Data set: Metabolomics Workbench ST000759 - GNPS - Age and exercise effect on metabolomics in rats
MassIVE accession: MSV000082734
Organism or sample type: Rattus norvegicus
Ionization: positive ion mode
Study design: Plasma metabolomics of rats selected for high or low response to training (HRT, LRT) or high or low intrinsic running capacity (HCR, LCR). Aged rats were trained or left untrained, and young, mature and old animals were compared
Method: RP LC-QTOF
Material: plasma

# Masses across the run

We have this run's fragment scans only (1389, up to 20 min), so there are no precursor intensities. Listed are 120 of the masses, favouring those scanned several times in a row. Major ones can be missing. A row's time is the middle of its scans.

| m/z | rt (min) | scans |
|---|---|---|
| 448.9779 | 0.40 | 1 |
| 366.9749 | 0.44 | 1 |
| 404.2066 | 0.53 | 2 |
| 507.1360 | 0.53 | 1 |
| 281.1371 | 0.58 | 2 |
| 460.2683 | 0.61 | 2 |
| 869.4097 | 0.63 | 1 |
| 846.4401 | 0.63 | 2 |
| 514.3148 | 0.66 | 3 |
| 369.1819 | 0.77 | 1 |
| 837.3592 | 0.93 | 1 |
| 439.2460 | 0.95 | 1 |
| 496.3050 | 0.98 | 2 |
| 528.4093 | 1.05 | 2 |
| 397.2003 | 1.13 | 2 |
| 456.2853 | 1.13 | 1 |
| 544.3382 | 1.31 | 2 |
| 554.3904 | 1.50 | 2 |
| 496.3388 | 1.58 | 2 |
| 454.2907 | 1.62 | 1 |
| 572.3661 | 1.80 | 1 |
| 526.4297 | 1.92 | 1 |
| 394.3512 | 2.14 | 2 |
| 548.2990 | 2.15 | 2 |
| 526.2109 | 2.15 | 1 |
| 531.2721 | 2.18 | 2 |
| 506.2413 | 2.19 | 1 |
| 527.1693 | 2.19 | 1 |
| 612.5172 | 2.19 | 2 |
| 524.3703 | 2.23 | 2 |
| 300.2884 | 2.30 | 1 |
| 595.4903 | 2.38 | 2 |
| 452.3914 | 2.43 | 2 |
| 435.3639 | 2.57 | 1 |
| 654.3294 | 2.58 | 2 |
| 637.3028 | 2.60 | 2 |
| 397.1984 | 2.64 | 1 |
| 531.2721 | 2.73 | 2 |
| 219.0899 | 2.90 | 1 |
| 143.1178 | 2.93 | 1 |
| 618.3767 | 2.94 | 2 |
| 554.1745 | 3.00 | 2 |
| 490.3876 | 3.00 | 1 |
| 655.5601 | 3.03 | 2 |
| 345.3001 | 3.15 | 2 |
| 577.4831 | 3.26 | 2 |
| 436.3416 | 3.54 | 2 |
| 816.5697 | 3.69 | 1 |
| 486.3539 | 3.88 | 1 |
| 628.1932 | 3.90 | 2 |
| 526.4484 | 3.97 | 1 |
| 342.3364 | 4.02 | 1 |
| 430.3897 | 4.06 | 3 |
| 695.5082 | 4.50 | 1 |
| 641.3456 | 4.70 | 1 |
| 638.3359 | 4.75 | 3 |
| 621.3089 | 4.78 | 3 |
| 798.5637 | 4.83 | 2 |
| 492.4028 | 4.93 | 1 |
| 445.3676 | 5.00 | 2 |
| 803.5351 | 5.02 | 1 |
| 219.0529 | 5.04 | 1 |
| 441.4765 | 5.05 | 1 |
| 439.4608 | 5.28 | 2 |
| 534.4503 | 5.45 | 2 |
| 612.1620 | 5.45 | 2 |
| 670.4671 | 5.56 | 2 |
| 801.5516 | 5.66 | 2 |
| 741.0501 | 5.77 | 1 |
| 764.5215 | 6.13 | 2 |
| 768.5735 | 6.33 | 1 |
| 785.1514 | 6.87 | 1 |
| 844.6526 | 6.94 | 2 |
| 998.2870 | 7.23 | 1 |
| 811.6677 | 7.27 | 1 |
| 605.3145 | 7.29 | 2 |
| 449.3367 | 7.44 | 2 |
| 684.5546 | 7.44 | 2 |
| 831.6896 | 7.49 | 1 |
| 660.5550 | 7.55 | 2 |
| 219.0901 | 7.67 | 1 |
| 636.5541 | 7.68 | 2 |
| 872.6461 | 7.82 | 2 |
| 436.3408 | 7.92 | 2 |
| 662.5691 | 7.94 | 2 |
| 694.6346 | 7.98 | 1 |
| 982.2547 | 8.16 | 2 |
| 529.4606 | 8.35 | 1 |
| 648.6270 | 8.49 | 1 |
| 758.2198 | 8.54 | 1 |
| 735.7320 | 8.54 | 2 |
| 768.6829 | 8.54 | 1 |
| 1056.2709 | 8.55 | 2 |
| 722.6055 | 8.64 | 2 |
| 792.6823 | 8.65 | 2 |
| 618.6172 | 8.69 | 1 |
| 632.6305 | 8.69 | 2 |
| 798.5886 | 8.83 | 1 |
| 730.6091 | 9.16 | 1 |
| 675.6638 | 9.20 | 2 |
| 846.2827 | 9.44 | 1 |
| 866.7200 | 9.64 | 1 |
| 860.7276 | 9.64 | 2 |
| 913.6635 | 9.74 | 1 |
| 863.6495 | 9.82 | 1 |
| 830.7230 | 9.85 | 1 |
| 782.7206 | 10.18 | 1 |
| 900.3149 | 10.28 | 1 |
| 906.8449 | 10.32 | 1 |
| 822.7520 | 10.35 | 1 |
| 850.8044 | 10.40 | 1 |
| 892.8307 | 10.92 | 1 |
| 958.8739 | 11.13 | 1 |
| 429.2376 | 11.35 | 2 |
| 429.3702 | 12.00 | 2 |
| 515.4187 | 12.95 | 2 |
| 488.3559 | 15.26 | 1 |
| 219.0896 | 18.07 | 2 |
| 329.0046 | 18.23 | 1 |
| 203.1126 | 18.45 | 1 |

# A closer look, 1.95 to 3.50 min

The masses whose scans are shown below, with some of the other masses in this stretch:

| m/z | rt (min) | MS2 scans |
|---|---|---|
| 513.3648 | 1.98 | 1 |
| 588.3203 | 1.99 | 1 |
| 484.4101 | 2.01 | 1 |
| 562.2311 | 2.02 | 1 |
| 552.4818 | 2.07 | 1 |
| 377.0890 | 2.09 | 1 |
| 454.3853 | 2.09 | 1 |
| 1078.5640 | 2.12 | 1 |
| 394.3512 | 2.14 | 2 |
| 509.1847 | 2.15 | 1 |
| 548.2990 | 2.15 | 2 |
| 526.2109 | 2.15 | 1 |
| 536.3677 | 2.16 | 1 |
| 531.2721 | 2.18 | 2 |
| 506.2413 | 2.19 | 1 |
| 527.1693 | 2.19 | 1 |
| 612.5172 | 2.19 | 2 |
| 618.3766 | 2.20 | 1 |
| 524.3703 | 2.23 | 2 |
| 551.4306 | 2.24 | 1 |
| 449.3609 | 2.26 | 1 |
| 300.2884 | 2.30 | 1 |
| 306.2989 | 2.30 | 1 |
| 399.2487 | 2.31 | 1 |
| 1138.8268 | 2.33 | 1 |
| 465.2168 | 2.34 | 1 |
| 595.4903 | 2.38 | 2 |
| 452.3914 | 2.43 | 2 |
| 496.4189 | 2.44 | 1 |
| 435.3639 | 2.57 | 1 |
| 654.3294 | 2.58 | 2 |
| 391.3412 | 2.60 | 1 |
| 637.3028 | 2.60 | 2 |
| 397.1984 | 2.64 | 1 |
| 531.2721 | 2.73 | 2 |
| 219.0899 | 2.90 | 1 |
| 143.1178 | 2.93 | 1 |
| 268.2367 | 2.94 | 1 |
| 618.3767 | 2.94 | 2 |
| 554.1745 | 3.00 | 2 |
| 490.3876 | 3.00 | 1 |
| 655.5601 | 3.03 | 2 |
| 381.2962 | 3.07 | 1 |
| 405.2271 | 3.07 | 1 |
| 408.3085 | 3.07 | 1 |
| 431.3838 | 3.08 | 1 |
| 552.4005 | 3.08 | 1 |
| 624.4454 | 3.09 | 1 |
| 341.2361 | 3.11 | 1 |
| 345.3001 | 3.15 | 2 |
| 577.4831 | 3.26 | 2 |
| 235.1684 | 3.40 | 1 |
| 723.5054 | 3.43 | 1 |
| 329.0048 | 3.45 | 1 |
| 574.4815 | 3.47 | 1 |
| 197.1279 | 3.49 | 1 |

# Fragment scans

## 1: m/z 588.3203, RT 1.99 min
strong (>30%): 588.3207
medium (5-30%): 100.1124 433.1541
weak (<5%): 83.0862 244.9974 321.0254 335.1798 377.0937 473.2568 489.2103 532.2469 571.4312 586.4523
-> Small ions: 100.1124 C6H14N+, 83.0862 C6H11+. Formula candidates: C29H52NO7P2+, score 0.28. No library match.

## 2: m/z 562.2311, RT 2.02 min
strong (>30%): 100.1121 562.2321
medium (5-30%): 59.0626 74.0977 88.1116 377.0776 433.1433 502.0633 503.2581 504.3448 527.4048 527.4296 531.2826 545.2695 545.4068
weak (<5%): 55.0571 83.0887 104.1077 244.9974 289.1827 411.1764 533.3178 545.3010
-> Small ions: 104.1077 C5H14NO+, 100.1121 C6H14N+, 88.1116 C5H14N+. No formula scored well. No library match.

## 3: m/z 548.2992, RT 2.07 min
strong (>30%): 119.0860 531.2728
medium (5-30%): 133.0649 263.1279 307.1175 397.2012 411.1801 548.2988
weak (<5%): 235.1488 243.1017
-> Ion C33H42NO6+, likely [M+NH4]+ of C33H38O6; structure open.
Peak assignments: m/z 119.0860 C9H11+; m/z 133.0649 C9H9O+; m/z 263.1279 C15H19O4+; m/z 307.1175 C16H19O6+; m/z 397.2012 C24H29O5+; m/z 411.1801 C24H27O6+; m/z 531.2728 C33H39O6+ (NH3 lost); m/z 548.2988 precursor

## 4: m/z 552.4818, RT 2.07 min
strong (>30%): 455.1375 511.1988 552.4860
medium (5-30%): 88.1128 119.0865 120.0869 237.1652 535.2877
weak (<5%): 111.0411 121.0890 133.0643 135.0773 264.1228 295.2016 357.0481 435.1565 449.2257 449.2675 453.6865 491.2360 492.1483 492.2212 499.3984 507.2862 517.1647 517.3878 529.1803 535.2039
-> Small ions: 119.0865 C9H11+, 88.1128 C5H14N+. No formula scored well. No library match.

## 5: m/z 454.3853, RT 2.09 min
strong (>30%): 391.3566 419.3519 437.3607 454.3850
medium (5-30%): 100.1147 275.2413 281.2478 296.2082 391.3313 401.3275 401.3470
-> Precursor loses NH3 to 437.3607, H2O + NH3 to 419.3519. No formula scored well. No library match.

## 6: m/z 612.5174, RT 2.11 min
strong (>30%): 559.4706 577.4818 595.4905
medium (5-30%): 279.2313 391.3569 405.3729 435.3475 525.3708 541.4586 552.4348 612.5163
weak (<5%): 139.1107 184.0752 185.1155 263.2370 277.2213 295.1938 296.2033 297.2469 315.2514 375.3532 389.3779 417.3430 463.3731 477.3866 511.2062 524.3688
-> Ion C36H70NO6+, likely [M+NH4]+ of C36H66O6; structure open.
Peak assignments: m/z 279.2313 C18H31O2+; m/z 296.2033 C20H26NO+; m/z 391.3569 C26H47O2+; m/z 405.3729 C27H49O2+; m/z 559.4706 C36H63O4+ (2 H2O + NH3 lost); m/z 577.4818 C36H65O5+ (H2O + NH3 lost); m/z 612.5163 precursor

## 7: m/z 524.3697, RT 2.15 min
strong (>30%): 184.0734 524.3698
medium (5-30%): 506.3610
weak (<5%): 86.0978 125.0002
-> The ion is C26H55NO7P+. Class: Glycerophospholipids.
Peak assignments: m/z 125.0002 C2H6O4P+; m/z 184.0734 C5H15NO4P+; m/z 506.3610 C26H53NO6P+ (H2O lost); m/z 524.3698 precursor

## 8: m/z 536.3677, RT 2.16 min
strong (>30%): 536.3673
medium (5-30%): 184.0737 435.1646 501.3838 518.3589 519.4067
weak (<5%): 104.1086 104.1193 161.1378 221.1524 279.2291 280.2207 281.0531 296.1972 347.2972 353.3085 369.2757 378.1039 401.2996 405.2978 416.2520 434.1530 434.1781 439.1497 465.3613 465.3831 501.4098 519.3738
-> [M+H]+ of LPC 19:1, C27H54NO7P (rule-based lipid annotation).
Peak assignments: m/z 184.0737 C5H15NO4P+; m/z 353.3085 C25H39N+•; m/z 369.2757 C18H42O5P+; m/z 536.3673 precursor

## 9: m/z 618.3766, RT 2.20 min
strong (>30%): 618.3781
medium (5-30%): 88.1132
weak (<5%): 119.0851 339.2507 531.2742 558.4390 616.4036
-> Small ions: 88.1132 C5H14N+. Formula candidates: C38H52NO6+, score 0.37. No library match.

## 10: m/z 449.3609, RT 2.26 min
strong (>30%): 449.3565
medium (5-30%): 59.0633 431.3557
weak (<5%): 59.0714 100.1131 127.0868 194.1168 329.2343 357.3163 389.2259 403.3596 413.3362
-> Precursor loses CH2O2 to 403.3596. Small ions: 100.1131 C6H14N+. No formula scored well. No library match.

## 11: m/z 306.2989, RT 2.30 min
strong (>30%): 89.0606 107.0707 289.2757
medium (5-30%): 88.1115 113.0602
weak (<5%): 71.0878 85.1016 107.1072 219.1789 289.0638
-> Ion C17H40NO3+, likely [M+NH4]+ of C17H36O3; structure open. Class: Organooxygen compounds.
Candidates for C17H36O3 [M+NH4]+, with the chance of each: 44% 2-(2-tridecoxyethoxy)ethanol, CCCCCCCCCCCCCOCCOCCO; 3% 2-[2-(11-methyldodecoxy)ethoxy]ethanol, CC(C)CCCCCCCCCCOCCOCCO; 53% something else
Peak assignments: m/z 107.0707 C4H11O3+; m/z 289.2757 C17H37O3+ (NH3 lost)

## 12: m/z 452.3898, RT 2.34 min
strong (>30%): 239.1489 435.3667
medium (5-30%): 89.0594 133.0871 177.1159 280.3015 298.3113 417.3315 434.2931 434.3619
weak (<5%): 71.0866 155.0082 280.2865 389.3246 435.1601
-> Precursor loses NH3 to 435.3667. Small ions: 133.0871 C6H13O3+, 89.0594 C4H9O2+. Often a marker: 133.0871 (polyethylene glycol unit); isomers are possible. No formula scored well. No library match.

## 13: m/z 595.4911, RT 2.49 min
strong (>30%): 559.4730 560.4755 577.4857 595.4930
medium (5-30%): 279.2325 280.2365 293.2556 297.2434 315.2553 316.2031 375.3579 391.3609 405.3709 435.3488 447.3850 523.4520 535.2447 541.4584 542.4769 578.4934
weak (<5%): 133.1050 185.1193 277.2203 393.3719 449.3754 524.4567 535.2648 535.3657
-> Ion C36H67O6+, likely [M+H]+ of C36H66O6; structure open.
Peak assignments: m/z 279.2325 C18H31O2+; m/z 297.2434 C18H33O3+; m/z 315.2553 C18H35O4+; m/z 316.2031 C20H28O3+•; m/z 393.3719 C26H49O2+; m/z 435.3488 C27H47O4+; m/z 447.3850 C29H51O3+; m/z 523.4520 C36H59O2+; m/z 559.4730 C36H63O4+ (2 H2O lost); m/z 577.4857 C36H65O5+ (H2O lost); m/z 578.4934 C36H66O5+•; m/z 595.4930 precursor

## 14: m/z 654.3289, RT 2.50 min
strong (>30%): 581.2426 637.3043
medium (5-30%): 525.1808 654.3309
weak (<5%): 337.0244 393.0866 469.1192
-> [M+NH4]+ of C33H50O8P2; best candidate, uncertain: CC(C)(C)c1ccc(OP2(=O)OCC3(CO2)COP(=O)(Oc2ccc(C(C)(C)C)cc2C(C)(C)C)OC3)c(C(C)(C)C)c1.
Candidates for C33H50O8P2 [M+NH4]+, with the chance of each: 63% CC(C)(C)c1ccc(OP2(=O)OCC3(CO2)COP(=O)(Oc2ccc(C(C)(C)C)cc2C(C)(C)C)OC3)c(C(C)(C)C)c1; 37% something else
Peak assignments: m/z 525.1808 C25H35O8P2+; m/z 581.2426 C29H43O8P2+ (C4H11N lost); m/z 637.3043 C33H51O8P2+ (NH3 lost); m/z 654.3309 precursor

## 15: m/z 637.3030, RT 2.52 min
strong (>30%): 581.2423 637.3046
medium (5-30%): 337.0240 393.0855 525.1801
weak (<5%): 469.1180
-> Comes out with scan 14, and together they fit one molecule, C33H50O8P2, as [M+NH4]+ there and [M+H]+ here. That would make the ion C33H51O8P2+.
Peak assignments: m/z 337.0240 C11H15O8P2+; m/z 393.0855 C15H23O8P2+; m/z 469.1180 C21H27O8P2+; m/z 525.1801 C25H35O8P2+; m/z 581.2423 C29H43O8P2+ (C4H8 lost); m/z 637.3046 precursor

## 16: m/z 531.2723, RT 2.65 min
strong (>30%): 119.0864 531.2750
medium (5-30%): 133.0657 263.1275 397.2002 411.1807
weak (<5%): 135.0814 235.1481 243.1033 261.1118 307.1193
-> Best ion formula, uncertain: C33H39O6+. This ion alone may not settle the call.
Peak assignments: m/z 119.0864 C9H11+; m/z 133.0657 C9H9O+; m/z 235.1481 C18H19+; m/z 263.1275 C15H19O4+; m/z 307.1193 C16H19O6+; m/z 397.2002 C24H29O5+; m/z 411.1807 C24H27O6+; m/z 531.2750 precursor

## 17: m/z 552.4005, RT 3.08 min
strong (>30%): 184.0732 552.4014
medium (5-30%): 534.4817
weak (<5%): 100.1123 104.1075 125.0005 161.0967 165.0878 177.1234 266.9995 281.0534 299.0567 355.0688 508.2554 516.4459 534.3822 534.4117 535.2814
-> lysophosphatidylcholine; LPC 20:0; C28H58NO7P; [M+H]+.
Peak assignments: m/z 100.1123 C6H14N+; m/z 125.0005 C2H6O4P+; m/z 161.0967 C11H13O+; m/z 184.0732 C5H15NO4P+; m/z 552.4014 precursor

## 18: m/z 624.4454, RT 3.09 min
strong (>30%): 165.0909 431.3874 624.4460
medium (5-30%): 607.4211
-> Ion C35H62NO8+, likely [M+NH4]+ of C35H58O8; structure open. Class: Prenol lipids.
Candidates for C35H58O8 [M+NH4]+, with the chance of each: 23% Cc1c(C)c2c(c(C)c1OC1OC(C(=O)O)C(O)C(O)C1O)CCC(C)(CCCC(C)CCCC(C)CCCC(C)C)O2 (in silico); 77% something else
Peak assignments: m/z 165.0909 C10H13O2+; m/z 431.3874 C29H51O2+; m/z 607.4211 C35H59O8+ (NH3 lost); m/z 624.4460 precursor

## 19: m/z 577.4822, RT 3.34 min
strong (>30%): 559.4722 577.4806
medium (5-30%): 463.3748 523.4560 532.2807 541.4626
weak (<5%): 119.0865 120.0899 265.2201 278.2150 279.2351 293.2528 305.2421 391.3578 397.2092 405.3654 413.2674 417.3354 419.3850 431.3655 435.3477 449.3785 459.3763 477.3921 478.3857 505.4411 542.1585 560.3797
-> Precursor loses 2 H2O to 541.4626, 3 H2O to 523.4560. Small ions: 119.0865 C9H11+. No formula scored well. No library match.

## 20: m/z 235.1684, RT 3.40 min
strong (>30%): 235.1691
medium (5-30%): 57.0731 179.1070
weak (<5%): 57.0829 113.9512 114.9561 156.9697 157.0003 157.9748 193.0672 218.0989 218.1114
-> Best ion formula, uncertain: C15H23O2+. The call may need more than this one scan.
Candidates for C15H22O2 [M+H]+, with the chance of each: 53% 3,5-Ditert-butyl-4-hydroxybenzaldehyde, CC(C)(C)c1cc(C=O)cc(C(C)(C)C)c1O; 13% 3,5-Di-tert-butylsalicylaldehyde, CC(C)(C)c1cc(C=O)c(O)c(C(C)(C)C)c1; 34% something else
Peak assignments: m/z 179.1070 C11H15O2+ (C4H8 lost); m/z 235.1691 precursor

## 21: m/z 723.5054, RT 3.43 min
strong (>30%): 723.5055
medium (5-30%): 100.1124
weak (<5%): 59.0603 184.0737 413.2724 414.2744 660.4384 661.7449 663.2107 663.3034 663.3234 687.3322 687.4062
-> Small ions: 100.1124 C6H14N+, 59.0603 C2H7N2+. No formula scored well. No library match.

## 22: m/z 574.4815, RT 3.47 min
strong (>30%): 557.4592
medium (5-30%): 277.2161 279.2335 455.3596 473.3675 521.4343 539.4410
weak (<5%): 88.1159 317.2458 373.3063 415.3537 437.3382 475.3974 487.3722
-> The ion is C36H64NO4+.
Peak assignments: m/z 277.2161 C18H29O2+; m/z 279.2335 C18H31O2+; m/z 521.4343 C36H57O2+ (2 H2O + NH3 lost); m/z 557.4592 C36H61O4+ (NH3 lost)

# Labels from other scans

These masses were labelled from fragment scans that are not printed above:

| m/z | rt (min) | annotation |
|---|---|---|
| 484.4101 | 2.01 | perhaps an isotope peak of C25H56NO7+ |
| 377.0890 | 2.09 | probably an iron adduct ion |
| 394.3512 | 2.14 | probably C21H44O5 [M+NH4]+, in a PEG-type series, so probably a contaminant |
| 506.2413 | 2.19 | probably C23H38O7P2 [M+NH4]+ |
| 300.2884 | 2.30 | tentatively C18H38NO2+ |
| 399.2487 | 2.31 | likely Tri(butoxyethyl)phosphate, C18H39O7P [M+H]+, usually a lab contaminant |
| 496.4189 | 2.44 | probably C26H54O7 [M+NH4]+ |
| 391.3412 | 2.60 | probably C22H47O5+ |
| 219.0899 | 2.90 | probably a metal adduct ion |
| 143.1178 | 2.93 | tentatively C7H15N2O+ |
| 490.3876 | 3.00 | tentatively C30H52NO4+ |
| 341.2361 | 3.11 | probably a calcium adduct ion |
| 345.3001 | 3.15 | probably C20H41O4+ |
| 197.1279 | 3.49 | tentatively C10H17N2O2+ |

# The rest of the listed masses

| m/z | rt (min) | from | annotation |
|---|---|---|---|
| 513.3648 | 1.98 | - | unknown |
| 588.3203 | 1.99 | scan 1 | unknown |
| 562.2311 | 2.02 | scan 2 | unknown |
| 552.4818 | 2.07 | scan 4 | unknown |
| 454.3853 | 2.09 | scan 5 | unknown |
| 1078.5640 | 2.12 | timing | probably [2M+NH4]+ of the molecule that gives 548.2990 (C33H38O6) |
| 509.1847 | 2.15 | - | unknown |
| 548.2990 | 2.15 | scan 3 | probably C33H38O6 [M+NH4]+ |
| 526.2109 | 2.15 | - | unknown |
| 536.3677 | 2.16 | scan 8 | LPC 19:1, C27H54NO7P [M+H]+ |
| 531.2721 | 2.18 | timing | probably [M+H]+ of the molecule that gives 548.2990 (C33H38O6) |
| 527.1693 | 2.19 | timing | probably [M+K]+ of the molecule that gives 506.2413 (C23H38O7P2) |
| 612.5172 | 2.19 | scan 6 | probably C36H66O6 [M+NH4]+ |
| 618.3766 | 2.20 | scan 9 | unknown |
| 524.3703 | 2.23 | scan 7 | C26H55NO7P+ |
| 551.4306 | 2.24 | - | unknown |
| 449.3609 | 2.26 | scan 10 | unknown |
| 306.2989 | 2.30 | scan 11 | probably C17H36O3 [M+NH4]+, in a PEG-type series, so probably a contaminant |
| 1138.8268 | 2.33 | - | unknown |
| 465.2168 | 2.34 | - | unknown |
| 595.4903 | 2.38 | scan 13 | probably C36H66O6 [M+H]+ |
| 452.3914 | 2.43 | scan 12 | unknown |
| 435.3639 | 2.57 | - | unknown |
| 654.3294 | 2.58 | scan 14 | tentatively CC(C)(C)c1ccc(OP2(=O)OCC3(CO2)COP(=O)(Oc2ccc(C(C)(C)C)cc2C(C)(C)C)OC3)c(C(C)(C)C)c1, C33H50O8P2 [M+NH4]+, usually a lab contaminant |
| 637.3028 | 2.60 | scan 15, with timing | probably [M+H]+ of the molecule that gives 654.3294 (C33H50O8P2), usually a lab contaminant |
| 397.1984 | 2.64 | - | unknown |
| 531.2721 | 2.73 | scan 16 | tentatively C33H39O6+ |
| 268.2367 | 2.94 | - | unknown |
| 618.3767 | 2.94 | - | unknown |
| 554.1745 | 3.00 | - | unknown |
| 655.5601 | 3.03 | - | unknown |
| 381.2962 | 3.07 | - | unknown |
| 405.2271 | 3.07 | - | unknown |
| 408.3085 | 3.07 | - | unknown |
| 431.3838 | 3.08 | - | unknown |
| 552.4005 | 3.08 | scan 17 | LPC 20:0, C28H58NO7P [M+H]+ |
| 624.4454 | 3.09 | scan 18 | probably C35H58O8 [M+NH4]+ |
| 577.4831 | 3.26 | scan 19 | unknown |
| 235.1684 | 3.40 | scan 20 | tentatively C15H23O2+ |
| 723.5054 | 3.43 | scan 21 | unknown |
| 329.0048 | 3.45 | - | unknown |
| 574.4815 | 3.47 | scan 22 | C36H64NO4+ |

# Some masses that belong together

- At 2.15 min, 3 masses probably come from one molecule, C33H38O6: 548.2990 [M+NH4]+, 531.2721 [M+H]+ and 1078.5640 [2M+NH4]+.
- At 2.19 min, 2 masses probably come from one molecule, C23H38O7P2: 506.2413 [M+NH4]+ and 527.1693 [M+K]+.
- At 2.58 min, 2 masses probably come from one molecule, tentatively CC(C)(C)c1ccc(OP2(=O)OCC3(CO2)COP(=O)(Oc2ccc(C(C)(C)C)cc2C(C)(C)C)OC3)c(C(C)(C)C)c1 (C33H50O8P2), usually a lab contaminant: 654.3294 [M+NH4]+ and 637.3028 [M+H]+.